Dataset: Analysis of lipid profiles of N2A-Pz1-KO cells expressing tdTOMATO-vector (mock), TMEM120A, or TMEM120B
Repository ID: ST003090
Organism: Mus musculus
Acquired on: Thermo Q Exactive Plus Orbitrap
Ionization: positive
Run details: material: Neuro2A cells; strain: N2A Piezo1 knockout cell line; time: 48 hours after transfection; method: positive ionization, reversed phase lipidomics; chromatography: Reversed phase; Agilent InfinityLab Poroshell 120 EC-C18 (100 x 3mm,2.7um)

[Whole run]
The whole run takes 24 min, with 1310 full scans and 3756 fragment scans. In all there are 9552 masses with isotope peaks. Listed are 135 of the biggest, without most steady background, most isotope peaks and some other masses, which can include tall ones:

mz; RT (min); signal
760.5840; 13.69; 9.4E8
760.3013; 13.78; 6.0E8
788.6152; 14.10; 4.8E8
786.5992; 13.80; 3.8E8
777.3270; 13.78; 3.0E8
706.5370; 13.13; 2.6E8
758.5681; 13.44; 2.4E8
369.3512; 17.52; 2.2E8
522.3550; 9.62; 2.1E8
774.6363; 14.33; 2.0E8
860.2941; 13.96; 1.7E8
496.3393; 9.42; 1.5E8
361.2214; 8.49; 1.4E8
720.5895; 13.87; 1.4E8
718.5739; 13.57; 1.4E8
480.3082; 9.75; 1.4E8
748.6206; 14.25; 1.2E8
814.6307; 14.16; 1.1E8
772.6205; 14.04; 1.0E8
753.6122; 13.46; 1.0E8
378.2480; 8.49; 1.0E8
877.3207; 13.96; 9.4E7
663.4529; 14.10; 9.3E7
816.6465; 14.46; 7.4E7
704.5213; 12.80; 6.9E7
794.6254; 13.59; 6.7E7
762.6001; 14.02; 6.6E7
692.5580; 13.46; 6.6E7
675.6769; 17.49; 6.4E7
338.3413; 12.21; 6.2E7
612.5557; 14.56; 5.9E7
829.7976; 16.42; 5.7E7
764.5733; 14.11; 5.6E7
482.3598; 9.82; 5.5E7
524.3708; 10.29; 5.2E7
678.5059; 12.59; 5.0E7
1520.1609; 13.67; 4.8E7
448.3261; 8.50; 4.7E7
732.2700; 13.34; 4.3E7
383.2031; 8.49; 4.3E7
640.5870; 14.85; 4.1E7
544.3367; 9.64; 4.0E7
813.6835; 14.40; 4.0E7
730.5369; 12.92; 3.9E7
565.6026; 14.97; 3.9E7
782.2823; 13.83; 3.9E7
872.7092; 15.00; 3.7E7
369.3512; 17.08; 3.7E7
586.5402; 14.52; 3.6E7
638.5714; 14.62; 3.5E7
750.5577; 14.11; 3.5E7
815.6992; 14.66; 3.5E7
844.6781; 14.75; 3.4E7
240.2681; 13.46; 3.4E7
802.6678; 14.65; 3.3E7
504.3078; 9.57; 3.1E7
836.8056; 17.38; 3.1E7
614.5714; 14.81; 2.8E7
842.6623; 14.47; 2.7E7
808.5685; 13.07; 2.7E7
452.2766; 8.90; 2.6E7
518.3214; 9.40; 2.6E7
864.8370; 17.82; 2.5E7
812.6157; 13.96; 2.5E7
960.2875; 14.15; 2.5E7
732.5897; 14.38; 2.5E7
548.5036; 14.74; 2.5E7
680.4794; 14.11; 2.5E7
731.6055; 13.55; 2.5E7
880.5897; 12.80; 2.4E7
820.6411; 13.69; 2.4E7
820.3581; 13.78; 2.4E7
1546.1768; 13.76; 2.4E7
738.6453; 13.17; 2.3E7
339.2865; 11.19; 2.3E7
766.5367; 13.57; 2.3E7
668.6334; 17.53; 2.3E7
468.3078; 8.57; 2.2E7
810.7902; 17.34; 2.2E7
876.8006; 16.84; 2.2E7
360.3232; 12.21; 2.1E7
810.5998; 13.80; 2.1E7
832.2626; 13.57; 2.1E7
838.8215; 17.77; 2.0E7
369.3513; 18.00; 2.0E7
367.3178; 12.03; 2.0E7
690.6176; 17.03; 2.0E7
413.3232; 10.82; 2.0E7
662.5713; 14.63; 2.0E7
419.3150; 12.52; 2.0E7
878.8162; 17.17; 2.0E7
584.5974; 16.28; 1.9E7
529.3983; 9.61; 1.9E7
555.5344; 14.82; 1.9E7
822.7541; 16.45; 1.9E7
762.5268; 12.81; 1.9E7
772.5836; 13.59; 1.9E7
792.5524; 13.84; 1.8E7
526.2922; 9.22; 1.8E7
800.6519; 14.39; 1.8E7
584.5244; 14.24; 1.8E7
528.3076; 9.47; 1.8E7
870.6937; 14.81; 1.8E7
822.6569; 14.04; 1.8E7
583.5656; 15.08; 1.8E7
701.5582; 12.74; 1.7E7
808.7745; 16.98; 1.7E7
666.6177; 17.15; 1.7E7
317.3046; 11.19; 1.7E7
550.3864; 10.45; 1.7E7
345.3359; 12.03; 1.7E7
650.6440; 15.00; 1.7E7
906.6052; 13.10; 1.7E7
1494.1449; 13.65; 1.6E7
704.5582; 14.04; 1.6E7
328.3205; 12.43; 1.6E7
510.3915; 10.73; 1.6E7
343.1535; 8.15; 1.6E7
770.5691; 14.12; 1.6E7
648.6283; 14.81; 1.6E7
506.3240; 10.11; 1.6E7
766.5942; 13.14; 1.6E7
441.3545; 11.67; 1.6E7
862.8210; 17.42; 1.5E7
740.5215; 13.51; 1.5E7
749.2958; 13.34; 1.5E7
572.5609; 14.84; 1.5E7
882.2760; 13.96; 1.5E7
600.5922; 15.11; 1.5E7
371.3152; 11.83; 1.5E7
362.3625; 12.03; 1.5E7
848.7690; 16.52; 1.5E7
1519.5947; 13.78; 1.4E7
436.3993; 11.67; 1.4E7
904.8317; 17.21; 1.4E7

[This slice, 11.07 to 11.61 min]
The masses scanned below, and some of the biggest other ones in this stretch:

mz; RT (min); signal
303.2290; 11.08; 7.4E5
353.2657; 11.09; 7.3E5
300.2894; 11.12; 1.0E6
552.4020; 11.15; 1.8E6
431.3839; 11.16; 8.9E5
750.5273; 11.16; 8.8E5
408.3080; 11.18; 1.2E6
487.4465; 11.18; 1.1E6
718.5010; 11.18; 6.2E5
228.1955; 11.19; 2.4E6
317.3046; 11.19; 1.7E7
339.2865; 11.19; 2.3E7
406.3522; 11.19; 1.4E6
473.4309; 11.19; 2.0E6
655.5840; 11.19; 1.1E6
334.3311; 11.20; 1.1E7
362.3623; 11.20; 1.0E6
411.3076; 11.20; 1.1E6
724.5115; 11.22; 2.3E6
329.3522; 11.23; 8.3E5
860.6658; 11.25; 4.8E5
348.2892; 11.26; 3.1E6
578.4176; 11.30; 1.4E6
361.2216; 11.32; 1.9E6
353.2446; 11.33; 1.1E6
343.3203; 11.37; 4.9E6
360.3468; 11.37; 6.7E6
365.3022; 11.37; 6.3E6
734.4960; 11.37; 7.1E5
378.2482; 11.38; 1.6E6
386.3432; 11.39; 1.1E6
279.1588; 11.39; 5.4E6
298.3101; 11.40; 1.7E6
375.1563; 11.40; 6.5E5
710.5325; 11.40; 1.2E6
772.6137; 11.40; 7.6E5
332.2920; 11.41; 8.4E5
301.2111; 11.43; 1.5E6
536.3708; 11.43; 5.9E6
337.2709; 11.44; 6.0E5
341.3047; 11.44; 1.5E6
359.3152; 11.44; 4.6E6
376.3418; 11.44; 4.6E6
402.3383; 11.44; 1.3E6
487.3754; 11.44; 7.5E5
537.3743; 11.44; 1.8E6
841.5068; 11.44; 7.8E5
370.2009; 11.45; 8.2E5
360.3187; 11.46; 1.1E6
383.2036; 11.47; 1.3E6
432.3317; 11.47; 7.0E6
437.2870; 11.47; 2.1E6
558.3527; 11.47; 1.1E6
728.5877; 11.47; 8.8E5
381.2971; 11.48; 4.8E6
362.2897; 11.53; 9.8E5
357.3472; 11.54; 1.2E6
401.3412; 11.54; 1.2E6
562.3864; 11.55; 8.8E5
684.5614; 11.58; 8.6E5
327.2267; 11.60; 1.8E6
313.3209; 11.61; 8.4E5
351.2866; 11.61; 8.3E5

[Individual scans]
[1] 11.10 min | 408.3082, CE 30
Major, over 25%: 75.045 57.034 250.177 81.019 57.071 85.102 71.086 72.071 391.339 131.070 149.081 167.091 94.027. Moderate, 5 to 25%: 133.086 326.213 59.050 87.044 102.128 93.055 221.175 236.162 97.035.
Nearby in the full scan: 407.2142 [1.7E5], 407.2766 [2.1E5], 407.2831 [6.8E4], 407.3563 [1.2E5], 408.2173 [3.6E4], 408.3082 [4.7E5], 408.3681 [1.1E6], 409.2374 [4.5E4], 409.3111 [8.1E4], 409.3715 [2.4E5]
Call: By mass alone: 133.086 C6H13O3+, 102.128 C6H16N+, 87.044 C4H7O2+, 85.102 C6H13+, 75.045 C3H7O2+. Formula: undetermined. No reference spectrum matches. The spectrum may be mixed.

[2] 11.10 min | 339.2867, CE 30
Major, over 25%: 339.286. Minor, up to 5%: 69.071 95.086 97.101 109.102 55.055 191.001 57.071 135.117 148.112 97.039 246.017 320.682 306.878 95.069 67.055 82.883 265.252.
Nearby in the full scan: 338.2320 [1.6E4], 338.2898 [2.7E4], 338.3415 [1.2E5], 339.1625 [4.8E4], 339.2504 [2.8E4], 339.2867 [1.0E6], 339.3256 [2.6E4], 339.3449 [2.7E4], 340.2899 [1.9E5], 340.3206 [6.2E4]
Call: Likely the lipid MG O-16:0 (C19H40O3, [M+Na]+). This ion alone may not settle the call. Estimated probability 0.74.
Annotated peaks: 55.055 = C4H7+ | 57.071 = C4H9+ | 67.055 = C5H7+ | 69.071 = C5H9+ | 95.086 = C7H11+ | 97.101 = C7H13+ | 109.102 = C8H13+ | 135.117 = C10H15+ | 339.286 = C19H40NaO3+ precursor

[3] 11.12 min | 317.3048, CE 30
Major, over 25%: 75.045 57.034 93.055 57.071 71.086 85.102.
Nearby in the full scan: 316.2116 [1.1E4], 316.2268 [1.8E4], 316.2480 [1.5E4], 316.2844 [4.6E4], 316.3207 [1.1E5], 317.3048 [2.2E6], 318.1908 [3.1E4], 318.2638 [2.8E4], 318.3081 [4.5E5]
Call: Appears at about the same time as scan 2, and together they fit one molecule, C19H40O3, as [M+Na]+ there and [M+H]+ here. Likely the lipid MG O-16:0 (C19H40O3, [M+H]+). Estimated probability 0.80.
Annotated peaks: 57.034 = C3H5O+ | 57.071 = C4H9+ | 71.086 = C5H11+ | 75.045 = C3H7O2+ | 85.102 = C6H13+ | 93.055 = C3H9O3+

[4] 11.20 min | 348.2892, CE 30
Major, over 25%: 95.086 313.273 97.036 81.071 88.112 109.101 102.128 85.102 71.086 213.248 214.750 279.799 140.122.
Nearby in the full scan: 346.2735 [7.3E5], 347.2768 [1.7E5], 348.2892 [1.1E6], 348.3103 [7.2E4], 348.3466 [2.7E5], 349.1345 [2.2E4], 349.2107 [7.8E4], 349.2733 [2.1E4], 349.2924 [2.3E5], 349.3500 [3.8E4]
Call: Ion formula probably C22H38NO2+. Estimated probability 0.79.
Annotated peaks: 71.086 = C5H11+ | 81.071 = C6H9+ | 85.102 = C6H13+ | 88.112 = C5H14N+ | 95.086 = C7H11+ | 102.128 = C6H16N+ | 109.101 = C8H13+

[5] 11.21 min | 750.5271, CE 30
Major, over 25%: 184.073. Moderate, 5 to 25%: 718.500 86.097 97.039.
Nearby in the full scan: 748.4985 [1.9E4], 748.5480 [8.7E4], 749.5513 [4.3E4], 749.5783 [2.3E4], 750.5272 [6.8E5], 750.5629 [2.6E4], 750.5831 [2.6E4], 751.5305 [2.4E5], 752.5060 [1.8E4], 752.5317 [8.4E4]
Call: Ion formula C39H77NO10P+; adduct and structure open. Estimated probability 0.98.
Annotated peaks: 86.097 = C5H12N+ | 184.073 = C5H15NO4P+

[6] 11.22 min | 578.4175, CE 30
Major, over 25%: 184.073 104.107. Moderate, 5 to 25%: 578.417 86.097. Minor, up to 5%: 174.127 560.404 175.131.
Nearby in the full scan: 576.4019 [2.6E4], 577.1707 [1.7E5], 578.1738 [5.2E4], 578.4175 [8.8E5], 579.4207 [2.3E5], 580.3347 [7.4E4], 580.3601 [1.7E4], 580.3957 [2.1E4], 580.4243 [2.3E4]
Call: lysophosphatidylcholine; LPC 22:1; C30H60NO7P; [M+H]+.
Annotated peaks: 86.097 = C5H12N+ | 104.107 = C5H14NO+ | 184.073 = C5H15NO4P+ | 578.417 = C30H61NO7P+ precursor

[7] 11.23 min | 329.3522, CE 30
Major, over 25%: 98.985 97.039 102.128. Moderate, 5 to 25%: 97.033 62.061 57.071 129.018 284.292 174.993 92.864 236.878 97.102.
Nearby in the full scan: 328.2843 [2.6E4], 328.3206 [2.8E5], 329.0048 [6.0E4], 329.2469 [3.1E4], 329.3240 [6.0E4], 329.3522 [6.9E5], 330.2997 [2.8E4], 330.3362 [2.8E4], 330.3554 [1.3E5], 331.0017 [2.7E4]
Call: By mass alone: 102.128 C6H16N+, 97.102 C7H13+. Formula: undetermined. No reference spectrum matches.

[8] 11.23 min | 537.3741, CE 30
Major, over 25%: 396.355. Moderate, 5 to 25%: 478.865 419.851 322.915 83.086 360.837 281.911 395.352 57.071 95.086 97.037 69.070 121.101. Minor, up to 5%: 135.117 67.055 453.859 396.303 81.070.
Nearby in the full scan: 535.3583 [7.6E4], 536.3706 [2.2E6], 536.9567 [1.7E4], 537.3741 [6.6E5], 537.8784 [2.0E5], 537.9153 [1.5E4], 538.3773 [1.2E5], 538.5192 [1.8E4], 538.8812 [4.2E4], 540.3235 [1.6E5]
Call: Ion formula C27H55NO7P+; adduct and structure open. The selected precursor is its M+1 isotope peak.

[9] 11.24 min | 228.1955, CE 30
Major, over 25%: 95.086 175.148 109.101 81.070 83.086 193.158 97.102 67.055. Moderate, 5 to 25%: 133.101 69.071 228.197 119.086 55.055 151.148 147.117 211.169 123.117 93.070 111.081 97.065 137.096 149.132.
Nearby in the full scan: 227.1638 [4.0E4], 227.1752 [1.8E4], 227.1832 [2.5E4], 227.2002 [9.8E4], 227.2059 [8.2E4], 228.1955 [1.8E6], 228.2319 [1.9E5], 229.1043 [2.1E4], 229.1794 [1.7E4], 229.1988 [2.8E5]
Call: Ion formula C13H26NO2+; adduct and structure open. Estimated probability 1.00. Likely class: Fatty Acyls.
Annotated peaks: 55.055 = C4H7+ | 67.055 = C5H7+ | 69.071 = C5H9+ | 81.070 = C6H9+ | 83.086 = C6H11+ | 93.070 = C7H9+ | 95.086 = C7H11+ | 97.065 = C6H9O+ | 97.102 = C7H13+ | 109.101 = C8H13+ | 111.081 = C7H11O+ | 119.086 = C9H11+ | 123.117 = C9H15+ | 133.101 = C10H13+ | 147.117 = C11H15+ | 149.132 = C11H17+ | 151.148 = C11H19+ | 175.148 = C13H19+ | 193.158 = C13H21O+ | 211.169 = C13H23O2+ | 228.197 = C13H26NO2+ precursor

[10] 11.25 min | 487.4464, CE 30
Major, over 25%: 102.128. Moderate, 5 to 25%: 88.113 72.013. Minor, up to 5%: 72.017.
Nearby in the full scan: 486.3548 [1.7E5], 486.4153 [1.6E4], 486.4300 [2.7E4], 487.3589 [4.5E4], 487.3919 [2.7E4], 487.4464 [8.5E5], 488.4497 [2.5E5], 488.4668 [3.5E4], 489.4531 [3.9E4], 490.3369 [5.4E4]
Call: Ranked ion formulas (unconfirmed): C28H59N2O4+ 0.82. If C28H59N2O4+: assigned product ions: 102.128 C6H16N+, 88.113 C5H14N+. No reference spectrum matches.

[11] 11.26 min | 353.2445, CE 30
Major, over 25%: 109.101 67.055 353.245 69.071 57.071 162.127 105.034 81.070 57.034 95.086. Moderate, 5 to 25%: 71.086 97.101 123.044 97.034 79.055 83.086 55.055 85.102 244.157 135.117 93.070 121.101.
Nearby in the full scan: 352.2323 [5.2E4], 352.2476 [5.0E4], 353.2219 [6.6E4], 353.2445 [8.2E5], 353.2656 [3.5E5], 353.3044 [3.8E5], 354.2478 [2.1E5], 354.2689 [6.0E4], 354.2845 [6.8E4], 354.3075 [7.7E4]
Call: Ion formula probably C22H34NaO2+. This ion alone may not settle the call. Estimated probability 0.69. The spectrum may be mixed.
Annotated peaks: 55.055 = C4H7+ | 57.034 = C3H5O+ | 57.071 = C4H9+ | 67.055 = C5H7+ | 69.071 = C5H9+ | 71.086 = C5H11+ | 79.055 = C6H7+ | 81.070 = C6H9+ | 83.086 = C6H11+ | 85.102 = C6H13+ | 93.070 = C7H9+ | 95.086 = C7H11+ | 97.101 = C7H13+ | 105.034 = C7H5O+ | 109.101 = C8H13+ | 121.101 = C9H13+ | 123.044 = C7H7O2+ | 135.117 = C10H15+ | 353.245 = C22H34NaO2+ precursor

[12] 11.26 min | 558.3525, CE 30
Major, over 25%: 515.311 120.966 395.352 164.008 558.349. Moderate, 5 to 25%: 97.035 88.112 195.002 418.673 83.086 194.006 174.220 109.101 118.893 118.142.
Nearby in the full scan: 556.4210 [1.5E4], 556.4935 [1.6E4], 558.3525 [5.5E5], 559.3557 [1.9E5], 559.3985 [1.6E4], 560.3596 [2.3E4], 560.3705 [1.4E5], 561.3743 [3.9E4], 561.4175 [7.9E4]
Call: By mass alone: 88.112 C5H14N+, 83.086 C6H11+. Formula: undetermined. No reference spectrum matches.

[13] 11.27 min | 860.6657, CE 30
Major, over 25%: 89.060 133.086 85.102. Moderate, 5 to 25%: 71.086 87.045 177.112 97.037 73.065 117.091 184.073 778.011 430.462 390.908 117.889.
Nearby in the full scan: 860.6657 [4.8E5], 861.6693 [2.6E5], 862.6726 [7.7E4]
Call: [M+NH4]+ of C44H90O14; a weak lead is CCCCCCCCCCCCCCCCCCOCCOCCOCCOCCOCCOCCOCCOCCOCCOCCOCCOCCOCCO or something close to it. Estimated probability 0.57. Likely class: Organooxygen compounds.
Annotated peaks: 71.086 = C5H11+ | 73.065 = C4H9O+ | 85.102 = C6H13+ | 87.045 = C4H7O2+ | 89.060 = C4H9O2+ | 117.091 = C6H13O2+ | 133.086 = C6H13O3+ | 177.112 = C8H17O4+

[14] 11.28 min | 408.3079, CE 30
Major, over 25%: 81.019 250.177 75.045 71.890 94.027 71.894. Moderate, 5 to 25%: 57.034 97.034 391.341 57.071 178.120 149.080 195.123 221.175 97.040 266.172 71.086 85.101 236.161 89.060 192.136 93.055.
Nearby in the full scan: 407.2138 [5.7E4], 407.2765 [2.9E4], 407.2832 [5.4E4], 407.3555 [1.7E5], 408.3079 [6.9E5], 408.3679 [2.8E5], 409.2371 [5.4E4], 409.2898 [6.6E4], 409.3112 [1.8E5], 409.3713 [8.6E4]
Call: By mass alone: 97.040 C4H5N2O+, 93.055 C3H9O3+, 89.060 C4H9O2+, 85.101 C6H13+, 75.045 C3H7O2+, 71.086 C5H11+. Formula: undetermined. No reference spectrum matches.

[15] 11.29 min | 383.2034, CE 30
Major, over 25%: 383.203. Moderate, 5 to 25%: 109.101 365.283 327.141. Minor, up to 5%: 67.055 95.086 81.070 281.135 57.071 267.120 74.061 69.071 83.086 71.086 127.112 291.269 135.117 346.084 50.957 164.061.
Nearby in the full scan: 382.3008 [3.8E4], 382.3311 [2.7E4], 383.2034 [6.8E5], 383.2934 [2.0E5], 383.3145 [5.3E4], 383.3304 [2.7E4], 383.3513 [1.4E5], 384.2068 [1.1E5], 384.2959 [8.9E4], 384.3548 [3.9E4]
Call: Tentatively Tributyl citrate, CCCCOC(=O)CC(O)(CC(=O)OCCCC)C(=O)OCCCC (C18H32O7, [M+Na]+). This ion alone may not settle the call. Estimated probability 0.68.
Annotated peaks: 57.071 = C4H9+ | 67.055 = C5H7+ | 69.071 = C5H9+ | 71.086 = C5H11+ | 81.070 = C6H9+ | 83.086 = C6H11+ | 95.086 = C7H11+ | 109.101 = C8H13+ | 127.112 = C8H15O+ | 135.117 = C10H15+ | 383.203 = C18H32NaO7+ precursor

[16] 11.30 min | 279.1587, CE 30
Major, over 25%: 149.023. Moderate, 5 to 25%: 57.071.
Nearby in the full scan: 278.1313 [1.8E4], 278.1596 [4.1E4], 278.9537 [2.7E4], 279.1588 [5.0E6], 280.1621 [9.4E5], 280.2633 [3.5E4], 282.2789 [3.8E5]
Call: Ion C16H23O4+, likely [M+H]+ of C16H22O4; structure open. Estimated probability 1.00. Likely class: Benzene and substituted derivatives.
Annotated peaks: 57.071 = C4H9+ | 149.023 = C8H5O3+

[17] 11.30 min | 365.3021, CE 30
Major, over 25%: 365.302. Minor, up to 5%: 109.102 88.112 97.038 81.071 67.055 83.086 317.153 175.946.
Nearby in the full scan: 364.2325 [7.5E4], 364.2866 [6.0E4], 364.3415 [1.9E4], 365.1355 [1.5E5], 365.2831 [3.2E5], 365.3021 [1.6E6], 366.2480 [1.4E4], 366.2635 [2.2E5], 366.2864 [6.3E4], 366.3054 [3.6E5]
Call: Likely the lipid MG O-18:1 (C21H42O3, [M+Na]+). This ion alone may not settle the call. Estimated probability 0.71.
Annotated peaks: 67.055 = C5H7+ | 81.071 = C6H9+ | 83.086 = C6H11+ | 109.102 = C8H13+ | 365.302 = C21H42NaO3+ precursor

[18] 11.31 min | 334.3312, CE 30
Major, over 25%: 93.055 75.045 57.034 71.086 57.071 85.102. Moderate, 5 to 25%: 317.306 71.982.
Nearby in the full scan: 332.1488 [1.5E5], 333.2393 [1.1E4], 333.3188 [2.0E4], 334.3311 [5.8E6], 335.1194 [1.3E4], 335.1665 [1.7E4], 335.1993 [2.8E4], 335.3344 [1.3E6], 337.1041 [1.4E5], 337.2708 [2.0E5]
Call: This mass peaks at the same time as that of scan 2, and the two masses fit one molecule, C19H40O3, as [M+Na]+ there and [M+NH4]+ here. A weak lead: MG O-16:0, C19H40O3, [M+NH4]+. Estimated probability 0.60.
Annotated peaks: 57.034 = C3H5O+ | 57.071 = C4H9+ | 71.086 = C5H11+ | 75.045 = C3H7O2+ | 85.102 = C6H13+ | 93.055 = C3H9O3+ | 317.306 = C19H41O3+

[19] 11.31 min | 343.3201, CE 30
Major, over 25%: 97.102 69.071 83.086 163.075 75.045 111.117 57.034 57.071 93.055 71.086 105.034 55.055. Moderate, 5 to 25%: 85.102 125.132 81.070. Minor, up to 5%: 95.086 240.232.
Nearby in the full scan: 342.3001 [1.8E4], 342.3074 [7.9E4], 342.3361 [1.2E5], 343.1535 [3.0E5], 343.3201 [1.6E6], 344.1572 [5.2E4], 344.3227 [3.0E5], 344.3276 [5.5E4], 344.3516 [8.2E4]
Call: Appears at about the same time as scan 17, and the two masses fit one molecule, C21H42O3, as [M+Na]+ there and [M+H]+ here. Likely the lipid MG O-18:1 (C21H42O3, [M+H]+). Estimated probability 0.75.
Annotated peaks: 55.055 = C4H7+ | 57.034 = C3H5O+ | 57.071 = C4H9+ | 69.071 = C5H9+ | 71.086 = C5H11+ | 75.045 = C3H7O2+ | 81.070 = C6H9+ | 83.086 = C6H11+ | 85.102 = C6H13+ | 93.055 = C3H9O3+ | 95.086 = C7H11+ | 97.102 = C7H13+ | 111.117 = C8H15+ | 125.132 = C9H17+

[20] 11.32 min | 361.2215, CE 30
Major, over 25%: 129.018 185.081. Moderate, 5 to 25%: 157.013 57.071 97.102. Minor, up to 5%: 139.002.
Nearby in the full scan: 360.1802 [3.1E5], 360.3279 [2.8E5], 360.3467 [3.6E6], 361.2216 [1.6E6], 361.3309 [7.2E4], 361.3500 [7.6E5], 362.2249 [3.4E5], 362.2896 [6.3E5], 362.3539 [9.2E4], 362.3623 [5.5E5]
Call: Neutral formula C18H32O7 ([M+H]+); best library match Tributyl citrate, SMILES CCCCOC(=O)CC(O)(CC(=O)OCCCC)C(=O)OCCCC.
Annotated peaks: 57.071 = C4H9+ | 129.018 = C5H5O4+ | 157.013 = C6H5O5+ | 185.081 = C9H13O4+

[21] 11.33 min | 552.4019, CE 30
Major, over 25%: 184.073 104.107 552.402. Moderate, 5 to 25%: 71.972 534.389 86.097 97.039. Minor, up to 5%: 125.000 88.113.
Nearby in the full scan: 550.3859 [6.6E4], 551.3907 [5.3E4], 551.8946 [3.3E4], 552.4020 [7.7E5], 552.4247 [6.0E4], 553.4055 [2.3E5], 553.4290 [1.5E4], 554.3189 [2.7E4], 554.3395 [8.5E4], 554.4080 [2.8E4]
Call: lysophosphatidylcholine; LPC 20:0; C28H58NO7P; [M+H]+.
Annotated peaks: 86.097 = C5H12N+ | 88.113 = C5H14N+ | 104.107 = C5H14NO+ | 125.000 = C2H6O4P+ | 184.073 = C5H15NO4P+ | 552.402 = C28H59NO7P+ precursor

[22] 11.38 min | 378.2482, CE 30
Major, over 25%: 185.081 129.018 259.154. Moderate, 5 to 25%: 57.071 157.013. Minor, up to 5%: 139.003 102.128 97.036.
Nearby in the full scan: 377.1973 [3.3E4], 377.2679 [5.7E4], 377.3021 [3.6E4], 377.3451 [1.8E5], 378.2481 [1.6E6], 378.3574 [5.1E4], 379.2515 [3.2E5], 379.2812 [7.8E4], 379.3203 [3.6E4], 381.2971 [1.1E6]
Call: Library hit: Tributyl citrate; C18H32O7; [M+NH4]+; CCCCOC(=O)CC(O)(CC(=O)OCCCC)C(=O)OCCCC.
Annotated peaks: 57.071 = C4H9+ | 129.018 = C5H5O4+ | 157.013 = C6H5O5+ | 185.081 = C9H13O4+ | 259.154 = C13H23O5+

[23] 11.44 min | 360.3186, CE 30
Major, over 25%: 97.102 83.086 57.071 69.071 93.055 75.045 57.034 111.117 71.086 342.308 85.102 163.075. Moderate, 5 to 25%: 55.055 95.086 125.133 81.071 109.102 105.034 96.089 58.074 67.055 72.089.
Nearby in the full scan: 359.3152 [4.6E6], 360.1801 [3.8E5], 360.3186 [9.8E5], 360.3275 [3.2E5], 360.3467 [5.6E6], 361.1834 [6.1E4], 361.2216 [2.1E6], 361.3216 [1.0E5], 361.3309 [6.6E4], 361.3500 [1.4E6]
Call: A weak lead: MG 18:0, C21H42O4, [M+H]+. The selected precursor is its M+1 isotope peak. Estimated probability 0.69. The spectrum may be mixed.

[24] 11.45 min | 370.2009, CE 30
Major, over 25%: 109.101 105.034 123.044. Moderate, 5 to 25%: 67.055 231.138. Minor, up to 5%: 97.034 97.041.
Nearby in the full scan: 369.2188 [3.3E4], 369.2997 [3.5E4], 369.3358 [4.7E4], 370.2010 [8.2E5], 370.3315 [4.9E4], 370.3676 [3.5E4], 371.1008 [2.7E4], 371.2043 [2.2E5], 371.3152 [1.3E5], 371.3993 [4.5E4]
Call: Ion formula C22H28NO4+; adduct and structure open. Estimated probability 1.00.
Annotated peaks: 67.055 = C5H7+ | 105.034 = C7H5O+ | 109.101 = C8H13+ | 123.044 = C7H7O2+ | 231.138 = C15H19O2+

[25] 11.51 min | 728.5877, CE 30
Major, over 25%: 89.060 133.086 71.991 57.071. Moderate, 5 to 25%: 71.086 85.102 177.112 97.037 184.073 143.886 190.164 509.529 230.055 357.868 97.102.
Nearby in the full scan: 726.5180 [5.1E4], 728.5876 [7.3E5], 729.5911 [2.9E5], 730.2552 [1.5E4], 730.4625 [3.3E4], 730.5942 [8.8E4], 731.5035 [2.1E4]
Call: [M+NH4]+ of C38H78O11; a weak lead is CCCCCCCCCCCCCCCCCCOCCOCCOCCOCCOCCOCCOCCOCCOCCOCCO or something close to it. Estimated probability 0.65. Likely class: Organooxygen compounds.
Annotated peaks: 57.071 = C4H9+ | 71.086 = C5H11+ | 85.102 = C6H13+ | 97.102 = C7H13+

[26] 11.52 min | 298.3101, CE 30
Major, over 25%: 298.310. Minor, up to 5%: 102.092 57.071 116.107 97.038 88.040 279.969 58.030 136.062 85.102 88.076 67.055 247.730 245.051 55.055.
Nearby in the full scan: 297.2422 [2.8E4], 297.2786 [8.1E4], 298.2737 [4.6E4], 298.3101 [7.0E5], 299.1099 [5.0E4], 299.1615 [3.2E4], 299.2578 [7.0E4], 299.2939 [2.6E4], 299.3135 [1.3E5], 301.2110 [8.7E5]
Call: Ion C19H40NO+, likely [M+H]+ of C19H39NO; structure open. Estimated probability 0.93.
Annotated peaks: 55.055 = C4H7+ | 57.071 = C4H9+ | 58.030 = C2H4NO+ | 67.055 = C5H7+ | 85.102 = C6H13+ | 88.076 = C4H10NO+ | 102.092 = C5H12NO+ | 116.107 = C6H14NO+ | 298.310 = C19H40NO+ precursor
Candidates for C19H39NO [M+H]+, with the chance of each: N-methyloctadecanamide, CCCCCCCCCCCCCCCCCC(=O)NC (44%) | not listed (56%)

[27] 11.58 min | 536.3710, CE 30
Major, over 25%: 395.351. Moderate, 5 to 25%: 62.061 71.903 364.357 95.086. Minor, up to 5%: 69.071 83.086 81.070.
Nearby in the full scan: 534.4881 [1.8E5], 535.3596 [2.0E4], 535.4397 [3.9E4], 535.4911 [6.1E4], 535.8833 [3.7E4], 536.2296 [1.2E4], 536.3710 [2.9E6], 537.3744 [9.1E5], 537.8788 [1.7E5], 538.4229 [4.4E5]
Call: lysophosphatidylethanolamine; LPE 22:1; C27H54NO7P; [M+H]+.
Annotated peaks: 62.061 = C2H8NO+ | 69.071 = C5H9+ | 81.070 = C6H9+ | 83.086 = C6H11+ | 95.086 = C7H11+

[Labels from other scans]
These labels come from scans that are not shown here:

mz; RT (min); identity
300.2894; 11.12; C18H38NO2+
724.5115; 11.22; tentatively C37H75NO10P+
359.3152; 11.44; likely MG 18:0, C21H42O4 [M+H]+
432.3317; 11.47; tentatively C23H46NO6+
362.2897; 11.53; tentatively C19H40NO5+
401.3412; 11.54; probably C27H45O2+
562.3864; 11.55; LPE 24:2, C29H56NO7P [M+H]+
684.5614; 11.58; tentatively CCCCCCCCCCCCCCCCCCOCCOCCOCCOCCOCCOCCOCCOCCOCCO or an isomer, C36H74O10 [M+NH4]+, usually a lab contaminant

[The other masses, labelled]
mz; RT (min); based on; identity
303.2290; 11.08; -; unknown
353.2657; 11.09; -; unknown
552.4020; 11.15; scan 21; LPC 20:0, C28H58NO7P [M+H]+
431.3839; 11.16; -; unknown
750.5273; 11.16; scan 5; C39H77NO10P+
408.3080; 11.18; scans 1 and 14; unknown
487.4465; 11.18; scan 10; unknown
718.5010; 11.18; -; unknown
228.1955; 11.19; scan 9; C13H26NO2+
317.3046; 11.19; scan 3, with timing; probably [M+H]+ of the molecule that gives 339.2865 (likely MG O-16:0)
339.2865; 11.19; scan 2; likely MG O-16:0, C19H40O3 [M+Na]+
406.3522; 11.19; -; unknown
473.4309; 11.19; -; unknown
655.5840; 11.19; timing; probably [2M+Na]+ of the molecule that gives 339.2865 (likely MG O-16:0)
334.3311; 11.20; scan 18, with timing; probably [M+NH4]+ of the molecule that gives 339.2865 (likely MG O-16:0)
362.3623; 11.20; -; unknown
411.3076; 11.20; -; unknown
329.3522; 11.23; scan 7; unknown
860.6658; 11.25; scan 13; tentatively CCCCCCCCCCCCCCCCCCOCCOCCOCCOCCOCCOCCOCCOCCOCCOCCOCCOCCOCCO or an isomer, C44H90O14 [M+NH4]+, usually a lab contaminant
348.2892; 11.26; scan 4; tentatively C22H38NO2+
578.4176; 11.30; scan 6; LPC 22:1, C30H60NO7P [M+H]+
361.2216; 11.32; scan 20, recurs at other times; putatively Tributyl citrate, C18H32O7 [M+H]+, usually a lab contaminant (perhaps background, or a peak's tail)
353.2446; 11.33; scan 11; tentatively C22H34NaO2+ (the spectrum may be mixed)
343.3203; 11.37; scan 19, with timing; probably [M+H]+ of the molecule that gives 365.3022 (likely MG O-18:1)
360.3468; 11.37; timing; probably [M+NH4]+ of the molecule that gives 365.3022 (likely MG O-18:1)
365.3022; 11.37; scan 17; likely MG O-18:1, C21H42O3 [M+Na]+
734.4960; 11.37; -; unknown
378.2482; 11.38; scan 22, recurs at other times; putatively Tributyl citrate, C18H32O7 [M+NH4]+, usually a lab contaminant (perhaps background, or a peak's tail)
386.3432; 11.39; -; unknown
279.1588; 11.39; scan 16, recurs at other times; probably C16H22O4 [M+H]+ (perhaps background, or a peak's tail)
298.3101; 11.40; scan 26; probably C19H39NO [M+H]+
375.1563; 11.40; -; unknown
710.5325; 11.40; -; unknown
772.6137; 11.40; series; likely a PEG-type polymer or detergent, one of a series with steps of C2H4O
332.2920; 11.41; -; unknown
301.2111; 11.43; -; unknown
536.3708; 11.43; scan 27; LPE 22:1, C27H54NO7P [M+H]+
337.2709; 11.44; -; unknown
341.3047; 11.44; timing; probably [M+H-H2O]+ of the molecule that gives 359.3152 (likely MG 18:0)
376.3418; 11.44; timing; probably [M+NH4]+ of the molecule that gives 359.3152 (likely MG 18:0)
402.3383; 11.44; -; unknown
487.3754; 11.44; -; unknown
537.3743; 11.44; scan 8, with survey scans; probably an isotope peak of 536.3708
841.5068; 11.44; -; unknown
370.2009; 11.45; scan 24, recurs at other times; C22H28NO4+ (perhaps background, or a peak's tail)
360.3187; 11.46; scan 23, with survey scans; probably an isotope peak of 359.3152
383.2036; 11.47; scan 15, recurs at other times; tentatively Tributyl citrate, C18H32O7 [M+Na]+, usually a lab contaminant (perhaps background, or a peak's tail)
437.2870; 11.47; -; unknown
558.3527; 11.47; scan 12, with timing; probably [M+Na]+ of the molecule that gives 536.3708 (LPE 22:1)
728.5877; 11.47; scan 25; tentatively CCCCCCCCCCCCCCCCCCOCCOCCOCCOCCOCCOCCOCCOCCOCCOCCO or an isomer, C38H78O11 [M+NH4]+, usually a lab contaminant
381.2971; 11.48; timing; probably [M+Na]+ of the molecule that gives 359.3152 (likely MG 18:0)
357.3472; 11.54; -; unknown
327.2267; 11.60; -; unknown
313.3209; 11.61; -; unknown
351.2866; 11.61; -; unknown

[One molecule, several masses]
- At 11.19 min, 4 masses probably come from one molecule, likely MG O-16:0 (C19H40O3): 339.2865 [M+Na]+, 317.3046 [M+H]+, 334.3311 [M+NH4]+ and 655.5840 [2M+Na]+.
- At 11.37 min, 3 masses probably come from one molecule, likely MG O-18:1 (C21H42O3): 365.3022 [M+Na]+, 343.3203 [M+H]+ and 360.3468 [M+NH4]+.
- At 11.43 min, 2 masses probably come from one molecule, LPE 22:1 (C27H54NO7P): 536.3708 [M+H]+ and 558.3527 [M+Na]+.
- At 11.44 min, 4 masses probably come from one molecule, likely MG 18:0 (C21H42O4): 359.3152 [M+H]+, 381.2971 [M+Na]+, 376.3418 [M+NH4]+ and 341.3047 [M+H-H2O]+.